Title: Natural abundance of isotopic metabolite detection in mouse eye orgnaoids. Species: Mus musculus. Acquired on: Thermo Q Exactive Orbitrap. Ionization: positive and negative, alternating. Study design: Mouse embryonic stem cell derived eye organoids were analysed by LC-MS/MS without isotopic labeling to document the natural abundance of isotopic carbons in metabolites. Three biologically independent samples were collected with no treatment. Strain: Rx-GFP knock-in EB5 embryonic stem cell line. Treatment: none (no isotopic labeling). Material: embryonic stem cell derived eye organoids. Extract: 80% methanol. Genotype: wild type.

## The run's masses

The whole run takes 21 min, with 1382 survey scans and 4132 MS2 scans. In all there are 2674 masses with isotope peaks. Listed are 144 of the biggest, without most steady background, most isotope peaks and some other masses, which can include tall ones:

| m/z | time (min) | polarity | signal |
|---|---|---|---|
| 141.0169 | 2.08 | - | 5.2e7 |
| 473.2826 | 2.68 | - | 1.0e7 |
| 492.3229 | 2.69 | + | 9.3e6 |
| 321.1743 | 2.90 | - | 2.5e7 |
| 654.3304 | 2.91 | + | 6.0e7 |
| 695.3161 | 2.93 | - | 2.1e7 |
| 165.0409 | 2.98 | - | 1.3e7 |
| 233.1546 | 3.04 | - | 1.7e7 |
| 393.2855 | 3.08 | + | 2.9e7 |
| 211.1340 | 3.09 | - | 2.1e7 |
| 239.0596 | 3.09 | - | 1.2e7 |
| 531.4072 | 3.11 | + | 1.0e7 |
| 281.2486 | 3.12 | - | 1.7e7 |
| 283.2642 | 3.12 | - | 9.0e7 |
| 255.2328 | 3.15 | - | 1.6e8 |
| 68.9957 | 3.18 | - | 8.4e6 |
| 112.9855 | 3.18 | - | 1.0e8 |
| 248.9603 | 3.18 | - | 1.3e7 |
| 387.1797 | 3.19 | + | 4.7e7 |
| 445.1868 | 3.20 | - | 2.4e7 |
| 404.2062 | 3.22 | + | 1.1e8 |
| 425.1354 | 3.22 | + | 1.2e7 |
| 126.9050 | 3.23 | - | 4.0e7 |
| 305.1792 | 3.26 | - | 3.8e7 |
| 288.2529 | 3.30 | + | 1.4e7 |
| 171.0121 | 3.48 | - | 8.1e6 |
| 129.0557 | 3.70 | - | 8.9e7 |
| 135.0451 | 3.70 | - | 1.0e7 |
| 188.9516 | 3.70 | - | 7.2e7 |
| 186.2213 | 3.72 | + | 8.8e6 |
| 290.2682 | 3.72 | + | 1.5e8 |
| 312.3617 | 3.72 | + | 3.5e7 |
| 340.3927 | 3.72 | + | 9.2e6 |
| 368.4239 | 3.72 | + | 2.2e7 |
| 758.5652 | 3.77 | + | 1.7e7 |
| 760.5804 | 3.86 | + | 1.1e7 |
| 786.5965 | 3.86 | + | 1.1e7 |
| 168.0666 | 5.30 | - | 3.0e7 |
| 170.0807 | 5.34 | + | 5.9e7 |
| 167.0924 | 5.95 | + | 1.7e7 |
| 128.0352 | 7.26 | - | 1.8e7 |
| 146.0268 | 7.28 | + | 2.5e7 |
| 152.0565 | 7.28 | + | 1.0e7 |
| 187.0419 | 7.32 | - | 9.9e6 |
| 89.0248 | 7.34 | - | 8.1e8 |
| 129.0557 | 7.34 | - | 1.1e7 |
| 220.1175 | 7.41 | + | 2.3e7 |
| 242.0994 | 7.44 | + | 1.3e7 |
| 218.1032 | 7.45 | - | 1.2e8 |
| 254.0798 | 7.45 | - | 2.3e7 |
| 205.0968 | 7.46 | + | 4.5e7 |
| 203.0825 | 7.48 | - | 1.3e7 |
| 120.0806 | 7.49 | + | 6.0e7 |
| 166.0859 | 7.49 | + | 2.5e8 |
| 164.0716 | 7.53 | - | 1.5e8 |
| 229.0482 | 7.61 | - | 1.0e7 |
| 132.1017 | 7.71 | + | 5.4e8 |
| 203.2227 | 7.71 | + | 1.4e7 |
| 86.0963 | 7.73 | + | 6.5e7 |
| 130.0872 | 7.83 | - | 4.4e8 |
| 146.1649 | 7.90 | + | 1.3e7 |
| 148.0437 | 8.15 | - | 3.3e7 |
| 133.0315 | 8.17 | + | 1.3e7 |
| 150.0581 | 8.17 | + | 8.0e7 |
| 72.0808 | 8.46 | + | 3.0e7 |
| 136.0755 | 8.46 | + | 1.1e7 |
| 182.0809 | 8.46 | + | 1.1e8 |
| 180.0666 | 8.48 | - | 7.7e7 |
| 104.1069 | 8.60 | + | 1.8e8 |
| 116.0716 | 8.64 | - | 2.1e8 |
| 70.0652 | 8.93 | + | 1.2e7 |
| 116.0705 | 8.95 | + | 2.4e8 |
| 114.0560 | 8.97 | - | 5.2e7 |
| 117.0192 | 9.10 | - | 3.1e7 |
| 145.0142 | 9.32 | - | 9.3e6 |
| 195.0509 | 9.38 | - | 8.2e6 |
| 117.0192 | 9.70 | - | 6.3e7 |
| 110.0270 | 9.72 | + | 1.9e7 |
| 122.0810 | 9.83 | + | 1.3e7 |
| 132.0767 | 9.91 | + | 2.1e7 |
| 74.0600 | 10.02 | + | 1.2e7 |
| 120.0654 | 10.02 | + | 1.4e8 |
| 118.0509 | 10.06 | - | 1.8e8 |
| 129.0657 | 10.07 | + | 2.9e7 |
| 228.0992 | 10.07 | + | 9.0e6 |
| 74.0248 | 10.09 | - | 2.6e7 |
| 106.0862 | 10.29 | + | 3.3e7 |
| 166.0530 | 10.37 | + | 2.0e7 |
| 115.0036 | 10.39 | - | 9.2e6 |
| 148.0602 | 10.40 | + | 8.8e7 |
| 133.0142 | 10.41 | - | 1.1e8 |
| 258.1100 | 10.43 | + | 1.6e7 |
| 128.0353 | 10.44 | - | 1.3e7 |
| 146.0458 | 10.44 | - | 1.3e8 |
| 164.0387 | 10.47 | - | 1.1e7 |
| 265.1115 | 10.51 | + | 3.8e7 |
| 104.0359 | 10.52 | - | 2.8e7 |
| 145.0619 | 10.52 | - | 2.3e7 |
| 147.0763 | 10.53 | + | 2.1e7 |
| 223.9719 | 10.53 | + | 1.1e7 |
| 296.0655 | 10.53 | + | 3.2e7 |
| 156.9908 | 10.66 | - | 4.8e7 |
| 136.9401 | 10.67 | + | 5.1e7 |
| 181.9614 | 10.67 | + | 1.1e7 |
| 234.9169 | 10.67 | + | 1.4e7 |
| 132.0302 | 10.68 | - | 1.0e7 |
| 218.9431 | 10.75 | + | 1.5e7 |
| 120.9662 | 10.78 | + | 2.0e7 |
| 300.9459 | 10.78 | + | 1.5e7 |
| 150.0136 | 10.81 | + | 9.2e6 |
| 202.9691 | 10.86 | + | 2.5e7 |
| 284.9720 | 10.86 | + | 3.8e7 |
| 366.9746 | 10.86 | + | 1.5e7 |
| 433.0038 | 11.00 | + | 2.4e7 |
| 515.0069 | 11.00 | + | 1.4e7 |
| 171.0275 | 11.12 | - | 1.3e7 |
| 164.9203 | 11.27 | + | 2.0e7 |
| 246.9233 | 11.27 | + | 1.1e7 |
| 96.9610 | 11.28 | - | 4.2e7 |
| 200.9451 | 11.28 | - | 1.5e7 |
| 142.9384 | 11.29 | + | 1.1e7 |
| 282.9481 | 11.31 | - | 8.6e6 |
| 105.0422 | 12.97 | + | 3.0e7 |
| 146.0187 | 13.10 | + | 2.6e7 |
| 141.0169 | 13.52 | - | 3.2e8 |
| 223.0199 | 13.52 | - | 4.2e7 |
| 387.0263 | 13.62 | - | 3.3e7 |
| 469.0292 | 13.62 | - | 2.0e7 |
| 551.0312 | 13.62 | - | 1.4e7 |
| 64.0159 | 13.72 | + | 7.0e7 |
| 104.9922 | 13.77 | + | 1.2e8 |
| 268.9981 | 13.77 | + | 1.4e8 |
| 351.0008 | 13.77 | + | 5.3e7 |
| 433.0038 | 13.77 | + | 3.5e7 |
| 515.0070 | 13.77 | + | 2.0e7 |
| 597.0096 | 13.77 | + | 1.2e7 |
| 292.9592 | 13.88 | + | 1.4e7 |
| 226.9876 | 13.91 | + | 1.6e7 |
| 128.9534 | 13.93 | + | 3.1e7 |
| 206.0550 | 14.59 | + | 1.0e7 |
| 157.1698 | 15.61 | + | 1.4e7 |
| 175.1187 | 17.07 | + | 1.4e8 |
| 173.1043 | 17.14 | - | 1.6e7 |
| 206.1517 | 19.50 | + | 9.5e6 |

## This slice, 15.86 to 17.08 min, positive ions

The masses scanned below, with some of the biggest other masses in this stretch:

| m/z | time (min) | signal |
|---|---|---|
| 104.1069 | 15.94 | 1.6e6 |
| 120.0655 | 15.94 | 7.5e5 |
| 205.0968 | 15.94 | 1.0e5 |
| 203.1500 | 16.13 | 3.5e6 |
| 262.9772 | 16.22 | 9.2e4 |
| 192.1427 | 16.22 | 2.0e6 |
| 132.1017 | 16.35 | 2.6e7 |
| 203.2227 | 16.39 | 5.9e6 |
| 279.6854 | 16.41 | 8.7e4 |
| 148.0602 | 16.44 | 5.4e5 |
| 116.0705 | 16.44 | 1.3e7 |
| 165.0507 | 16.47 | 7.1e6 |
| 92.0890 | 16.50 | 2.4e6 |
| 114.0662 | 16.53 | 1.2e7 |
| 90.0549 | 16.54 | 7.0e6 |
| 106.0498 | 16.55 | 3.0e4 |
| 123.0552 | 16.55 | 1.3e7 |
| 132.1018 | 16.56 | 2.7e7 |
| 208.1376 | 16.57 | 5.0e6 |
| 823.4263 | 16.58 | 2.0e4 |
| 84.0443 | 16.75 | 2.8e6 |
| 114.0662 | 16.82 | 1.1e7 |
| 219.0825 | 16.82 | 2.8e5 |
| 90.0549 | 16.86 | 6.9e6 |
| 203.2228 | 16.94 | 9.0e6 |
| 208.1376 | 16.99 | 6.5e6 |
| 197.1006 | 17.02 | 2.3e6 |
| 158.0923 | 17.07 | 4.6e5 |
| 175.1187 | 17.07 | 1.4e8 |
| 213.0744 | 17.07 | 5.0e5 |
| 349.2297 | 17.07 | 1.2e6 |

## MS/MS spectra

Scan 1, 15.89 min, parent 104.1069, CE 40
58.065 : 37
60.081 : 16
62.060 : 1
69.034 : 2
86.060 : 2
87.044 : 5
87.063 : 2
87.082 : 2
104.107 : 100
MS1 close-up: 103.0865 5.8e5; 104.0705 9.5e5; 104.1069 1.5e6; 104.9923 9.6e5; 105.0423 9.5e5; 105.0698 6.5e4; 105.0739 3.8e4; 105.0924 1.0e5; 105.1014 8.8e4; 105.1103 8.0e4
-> Composition C5H14NO+; not identified further.
Peak formulas, by exact mass:
- 58.065: C3H8N+ loss of C2H6O
- 60.081: C3H10N+ loss of C2H4O
- 104.107: C5H14NO+ precursor

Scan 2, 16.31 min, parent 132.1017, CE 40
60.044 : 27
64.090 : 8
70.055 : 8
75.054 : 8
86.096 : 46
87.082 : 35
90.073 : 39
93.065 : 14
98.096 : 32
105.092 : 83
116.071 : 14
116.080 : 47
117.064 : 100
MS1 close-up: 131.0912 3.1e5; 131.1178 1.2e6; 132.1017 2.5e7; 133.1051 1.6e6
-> Ion C6H14NO2+, likely [M+H]+ of C6H13NO2; structure open.

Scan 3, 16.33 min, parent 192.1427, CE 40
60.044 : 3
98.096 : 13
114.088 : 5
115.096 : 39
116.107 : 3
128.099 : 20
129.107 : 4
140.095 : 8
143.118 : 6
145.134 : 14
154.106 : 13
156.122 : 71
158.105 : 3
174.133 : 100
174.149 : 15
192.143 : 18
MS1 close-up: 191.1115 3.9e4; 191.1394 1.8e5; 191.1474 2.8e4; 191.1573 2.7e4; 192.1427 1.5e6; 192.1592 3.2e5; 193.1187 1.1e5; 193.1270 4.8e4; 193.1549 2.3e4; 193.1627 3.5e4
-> Neutral losses: H2O to 174.133, 2 H2O to 156.122.

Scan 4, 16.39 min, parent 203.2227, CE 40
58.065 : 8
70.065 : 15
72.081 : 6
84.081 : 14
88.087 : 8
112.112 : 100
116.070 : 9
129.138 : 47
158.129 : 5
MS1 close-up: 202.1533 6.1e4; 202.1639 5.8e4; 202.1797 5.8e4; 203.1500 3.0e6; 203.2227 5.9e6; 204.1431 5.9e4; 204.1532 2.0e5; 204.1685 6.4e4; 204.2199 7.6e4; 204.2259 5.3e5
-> [M+H]+, C10H26N4, NCCCNCCCCNCCCN, Spermine [level 2].
Peak formulas, by exact mass:
- 58.065: C3H8N+ loss of C7H19N3
- 70.065: C4H8N+
- 72.081: C4H10N+ loss of C6H17N3
- 84.081: C5H10N+
- 129.138: C7H17N2+ from *CCCCNCCCN

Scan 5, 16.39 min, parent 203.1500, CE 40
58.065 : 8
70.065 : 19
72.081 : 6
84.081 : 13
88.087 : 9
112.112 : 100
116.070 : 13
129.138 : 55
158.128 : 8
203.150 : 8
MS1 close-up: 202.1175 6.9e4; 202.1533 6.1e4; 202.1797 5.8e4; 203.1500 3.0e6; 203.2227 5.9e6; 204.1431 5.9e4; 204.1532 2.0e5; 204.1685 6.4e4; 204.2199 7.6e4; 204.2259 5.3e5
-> Tentatively Symmetric dimethylarginine, CN=C(NC)NCCCC(N)C(=O)O (C8H18N4O2, [M+H]+). Class: Carboxylic acids and derivatives. The spectrum may be mixed.
Peak formulas, by exact mass:
- 58.065: C3H8N+ loss of C5H11N3O2
- 70.065: C4H8N+ loss of C4H11N3O2
- 72.081: C4H10N+ loss of C4H9N3O2
- 84.081: C5H10N+ loss of C3H9N3O2
- 88.087: C3H10N3+ loss of C5H9NO2
- 112.112: C7H14N+ loss of CH5N3O2
- 116.070: C5H10NO2+ loss of C3H9N3
- 129.138: C7H17N2+ loss of CH2N2O2
- 158.128: C7H16N3O+ loss of CH3NO
- 203.150: C8H19N4O2+ precursor
Ranked candidates for C8H18N4O2 [M+H]+:
- Symmetric dimethylarginine, CN=C(NC)NCCCC(N)C(=O)O (0.51)
- C[N+](C)=C(N)NCCCC(N)C(=O)[O-] (0.04)
- not listed (0.45)

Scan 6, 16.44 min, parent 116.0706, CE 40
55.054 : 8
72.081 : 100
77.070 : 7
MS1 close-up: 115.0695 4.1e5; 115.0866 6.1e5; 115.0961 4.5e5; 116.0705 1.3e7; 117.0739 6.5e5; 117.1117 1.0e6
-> Ion C5H10NO2+, likely [M+H]+ of C5H9NO2; structure open.
Peak formulas, by exact mass:
- 55.054: C4H7+ loss of CH3NO2
- 72.081: C4H10N+ loss of CO2

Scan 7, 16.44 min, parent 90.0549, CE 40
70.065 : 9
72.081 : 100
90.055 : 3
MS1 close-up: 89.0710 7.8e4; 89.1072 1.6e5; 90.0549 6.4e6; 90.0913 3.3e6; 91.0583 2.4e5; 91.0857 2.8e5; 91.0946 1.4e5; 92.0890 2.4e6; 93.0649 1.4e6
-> Tentative composition C3H8NO2+. Some main peaks are unassigned, so the spectrum may be mixed.

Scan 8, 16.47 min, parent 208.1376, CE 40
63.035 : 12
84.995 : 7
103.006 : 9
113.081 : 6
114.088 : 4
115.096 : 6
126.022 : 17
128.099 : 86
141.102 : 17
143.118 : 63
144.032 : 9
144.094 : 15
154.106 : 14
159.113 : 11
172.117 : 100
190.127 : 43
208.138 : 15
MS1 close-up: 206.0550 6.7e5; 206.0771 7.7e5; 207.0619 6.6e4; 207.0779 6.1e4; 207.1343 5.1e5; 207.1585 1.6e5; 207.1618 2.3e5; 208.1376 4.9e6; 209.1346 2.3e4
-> Neutral losses: H2O to 190.127, 2 H2O to 172.117, 3 H2O to 154.106.

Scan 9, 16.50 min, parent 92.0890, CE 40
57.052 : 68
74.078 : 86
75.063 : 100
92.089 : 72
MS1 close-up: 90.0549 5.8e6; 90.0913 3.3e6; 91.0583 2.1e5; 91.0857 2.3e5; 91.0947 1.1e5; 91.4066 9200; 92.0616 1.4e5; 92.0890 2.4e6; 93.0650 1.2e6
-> Neutral losses: NH3 to 75.063, H2O to 74.078, H2O + NH3 to 57.052.

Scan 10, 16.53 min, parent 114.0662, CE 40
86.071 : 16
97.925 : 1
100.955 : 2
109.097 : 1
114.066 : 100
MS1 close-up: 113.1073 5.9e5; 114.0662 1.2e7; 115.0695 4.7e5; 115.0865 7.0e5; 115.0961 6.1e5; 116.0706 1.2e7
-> Ion C4H8N3O+, likely [M+H]+ of C4H7N3O; structure open.
Peak formulas, by exact mass:
- 86.071: C3H8N3+ loss of CO
- 114.066: C4H8N3O+ precursor
Ranked candidates for C4H7N3O [M+H]+:
- Creatinine, CN1CC(=O)NC1=N (0.11)
- not listed (0.89)

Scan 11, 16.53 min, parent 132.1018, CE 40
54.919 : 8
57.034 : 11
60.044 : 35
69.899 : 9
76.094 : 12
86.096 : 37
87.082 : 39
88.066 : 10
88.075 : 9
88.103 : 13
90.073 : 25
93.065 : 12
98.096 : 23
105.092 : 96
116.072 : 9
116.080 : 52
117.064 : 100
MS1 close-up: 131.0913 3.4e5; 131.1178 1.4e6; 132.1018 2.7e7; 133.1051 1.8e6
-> Ion C6H14NO2+, likely [M+H]+ of C6H13NO2; structure open. Some main peaks are unassigned, so the spectrum may be mixed.

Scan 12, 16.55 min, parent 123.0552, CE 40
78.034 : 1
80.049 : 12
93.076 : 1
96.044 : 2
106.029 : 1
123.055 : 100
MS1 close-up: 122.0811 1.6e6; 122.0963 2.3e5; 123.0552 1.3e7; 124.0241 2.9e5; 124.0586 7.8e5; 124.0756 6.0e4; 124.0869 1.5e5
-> Tentatively Nicotinamide, NC(=O)c1cccnc1 (C6H6N2O, [M+H]+). Class: Pyridines and derivatives.
Peak formulas, by exact mass:
- 78.034: C5H4N+ loss of CH3NO
- 80.049: C5H6N+ loss of HNCO
- 96.044: C5H6NO+ loss of HCN
- 106.029: C6H4NO+ loss of NH3
- 123.055: C6H7N2O+ precursor
Ranked candidates for C6H6N2O [M+H]+:
- Nicotinamide, NC(=O)c1cccnc1 (0.61)
- not listed (0.39)

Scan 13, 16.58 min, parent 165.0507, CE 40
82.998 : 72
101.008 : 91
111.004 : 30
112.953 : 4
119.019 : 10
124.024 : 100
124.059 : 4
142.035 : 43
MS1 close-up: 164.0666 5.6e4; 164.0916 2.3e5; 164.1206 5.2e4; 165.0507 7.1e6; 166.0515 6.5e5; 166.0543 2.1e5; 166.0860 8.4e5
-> Probably not a sample metabolite as such: magnesium adduct ion, MgC6H9N2O2+.

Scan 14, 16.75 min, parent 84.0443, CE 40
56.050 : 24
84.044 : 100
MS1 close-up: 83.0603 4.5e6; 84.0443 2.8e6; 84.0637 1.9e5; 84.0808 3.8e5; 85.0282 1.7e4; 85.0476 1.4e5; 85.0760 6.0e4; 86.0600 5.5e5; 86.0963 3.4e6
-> Tentative composition C4H6NO+.
Peak formulas, by exact mass:
- 56.050: C3H6N+ loss of CO
- 84.044: C4H6NO+ precursor

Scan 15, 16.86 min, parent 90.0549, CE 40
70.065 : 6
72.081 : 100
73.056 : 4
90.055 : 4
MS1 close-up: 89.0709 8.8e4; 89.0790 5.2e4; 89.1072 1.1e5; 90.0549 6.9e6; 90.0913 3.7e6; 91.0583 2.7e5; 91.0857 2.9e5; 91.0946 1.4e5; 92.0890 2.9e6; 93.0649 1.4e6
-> Tentative composition C3H8NO2+. Some main peaks are unassigned, so the spectrum may be mixed.

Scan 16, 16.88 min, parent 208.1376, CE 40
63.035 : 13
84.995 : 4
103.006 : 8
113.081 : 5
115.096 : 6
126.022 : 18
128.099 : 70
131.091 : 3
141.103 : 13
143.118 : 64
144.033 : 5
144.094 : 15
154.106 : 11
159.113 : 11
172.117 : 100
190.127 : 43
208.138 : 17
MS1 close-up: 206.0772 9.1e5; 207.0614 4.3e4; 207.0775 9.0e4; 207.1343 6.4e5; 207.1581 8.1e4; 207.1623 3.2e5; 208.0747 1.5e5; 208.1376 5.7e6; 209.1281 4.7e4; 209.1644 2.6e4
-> Neutral losses: H2O to 190.127, 2 H2O to 172.117, 3 H2O to 154.106.

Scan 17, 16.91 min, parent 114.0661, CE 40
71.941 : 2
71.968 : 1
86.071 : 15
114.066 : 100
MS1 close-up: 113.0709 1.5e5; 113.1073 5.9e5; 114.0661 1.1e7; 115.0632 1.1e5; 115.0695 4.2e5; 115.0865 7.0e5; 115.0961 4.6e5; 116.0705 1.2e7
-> Ion C4H8N3O+, likely [M+H]+ of C4H7N3O; structure open.
Peak formulas, by exact mass:
- 86.071: C3H8N3+ loss of CO
- 114.066: C4H8N3O+ precursor
Ranked candidates for C4H7N3O [M+H]+:
- Creatinine, CN1CC(=O)NC1=N (0.11)
- not listed (0.89)

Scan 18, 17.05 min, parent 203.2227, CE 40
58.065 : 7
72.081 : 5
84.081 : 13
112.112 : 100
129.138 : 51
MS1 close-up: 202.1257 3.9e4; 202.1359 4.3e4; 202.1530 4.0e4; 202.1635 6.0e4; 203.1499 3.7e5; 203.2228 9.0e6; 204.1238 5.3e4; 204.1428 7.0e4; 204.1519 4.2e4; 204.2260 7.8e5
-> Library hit: Spermine; C10H26N4; [M+H]+; C(CCNCCCN)CNCCCN.
Peak formulas, by exact mass:
- 58.065: C3H8N+ loss of C7H19N3
- 72.081: C4H10N+ loss of C6H17N3
- 84.081: C5H10N+
- 129.138: C7H17N2+ from *CCCCNCCCN

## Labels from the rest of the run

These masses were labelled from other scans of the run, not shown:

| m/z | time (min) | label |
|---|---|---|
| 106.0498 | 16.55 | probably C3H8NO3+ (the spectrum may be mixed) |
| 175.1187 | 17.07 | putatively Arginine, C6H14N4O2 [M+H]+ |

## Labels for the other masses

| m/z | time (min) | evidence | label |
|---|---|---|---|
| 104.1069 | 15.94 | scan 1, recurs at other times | C5H14NO+ (perhaps background, or a peak's tail) |
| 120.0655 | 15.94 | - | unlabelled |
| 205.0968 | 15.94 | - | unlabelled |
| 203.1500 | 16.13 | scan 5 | tentatively Symmetric dimethylarginine, C8H18N4O2 [M+H]+ (the spectrum may be mixed) |
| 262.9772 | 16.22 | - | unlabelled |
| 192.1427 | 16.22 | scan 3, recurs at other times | unlabelled (perhaps background, or a peak's tail) |
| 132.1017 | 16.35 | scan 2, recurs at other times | probably C6H13NO2 [M+H]+ (perhaps background, or a peak's tail) |
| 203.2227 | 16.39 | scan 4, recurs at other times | putatively Spermine, C10H26N4 [M+H]+ (perhaps background, or a peak's tail) |
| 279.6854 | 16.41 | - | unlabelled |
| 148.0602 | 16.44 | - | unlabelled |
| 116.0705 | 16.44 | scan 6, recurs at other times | probably C5H9NO2 [M+H]+ (perhaps background, or a peak's tail) |
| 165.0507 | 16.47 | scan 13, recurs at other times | probably a magnesium adduct ion (perhaps background, or a peak's tail) |
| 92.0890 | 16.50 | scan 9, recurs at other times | unlabelled (perhaps background, or a peak's tail) |
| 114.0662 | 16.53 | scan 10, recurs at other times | probably C4H7N3O [M+H]+ (perhaps background, or a peak's tail) |
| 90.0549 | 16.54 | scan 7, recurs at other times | tentatively C3H8NO2+ (the spectrum may be mixed) (perhaps background, or a peak's tail) |
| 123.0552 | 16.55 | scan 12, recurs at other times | tentatively Nicotinamide, C6H6N2O [M+H]+ (perhaps background, or a peak's tail) |
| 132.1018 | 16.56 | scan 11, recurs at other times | probably C6H13NO2 [M+H]+ (the spectrum may be mixed) (perhaps background, or a peak's tail) |
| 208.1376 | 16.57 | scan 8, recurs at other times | unlabelled (perhaps background, or a peak's tail) |
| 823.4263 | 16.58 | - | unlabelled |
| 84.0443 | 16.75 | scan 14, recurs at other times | tentatively C4H6NO+ (perhaps background, or a peak's tail) |
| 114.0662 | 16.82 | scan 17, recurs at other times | probably C4H7N3O [M+H]+ (perhaps background, or a peak's tail) |
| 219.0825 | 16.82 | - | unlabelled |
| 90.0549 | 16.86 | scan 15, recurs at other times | tentatively C3H8NO2+ (the spectrum may be mixed) (perhaps background, or a peak's tail) |
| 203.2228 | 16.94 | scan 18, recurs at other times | putatively Spermine, C10H26N4 [M+H]+ (perhaps background, or a peak's tail) |
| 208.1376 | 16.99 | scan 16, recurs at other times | unlabelled (perhaps background, or a peak's tail) |
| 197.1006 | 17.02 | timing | probably [M+Na]+ of the molecule that gives 175.1187 (putatively Arginine) |
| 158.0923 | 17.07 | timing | probably [M+H-NH3]+ of the molecule that gives 175.1187 (putatively Arginine) |
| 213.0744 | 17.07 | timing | probably [M+K]+ of the molecule that gives 175.1187 (putatively Arginine) |
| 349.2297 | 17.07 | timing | probably [2M+H]+ of the molecule that gives 175.1187 (putatively Arginine) |

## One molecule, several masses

- At 17.07 min, 5 masses probably come from one molecule, putatively Arginine (C6H14N4O2): 175.1187 [M+H]+, 197.1006 [M+Na]+, 213.0744 [M+K]+, 349.2297 [2M+H]+ and 158.0923 [M+H-NH3]+.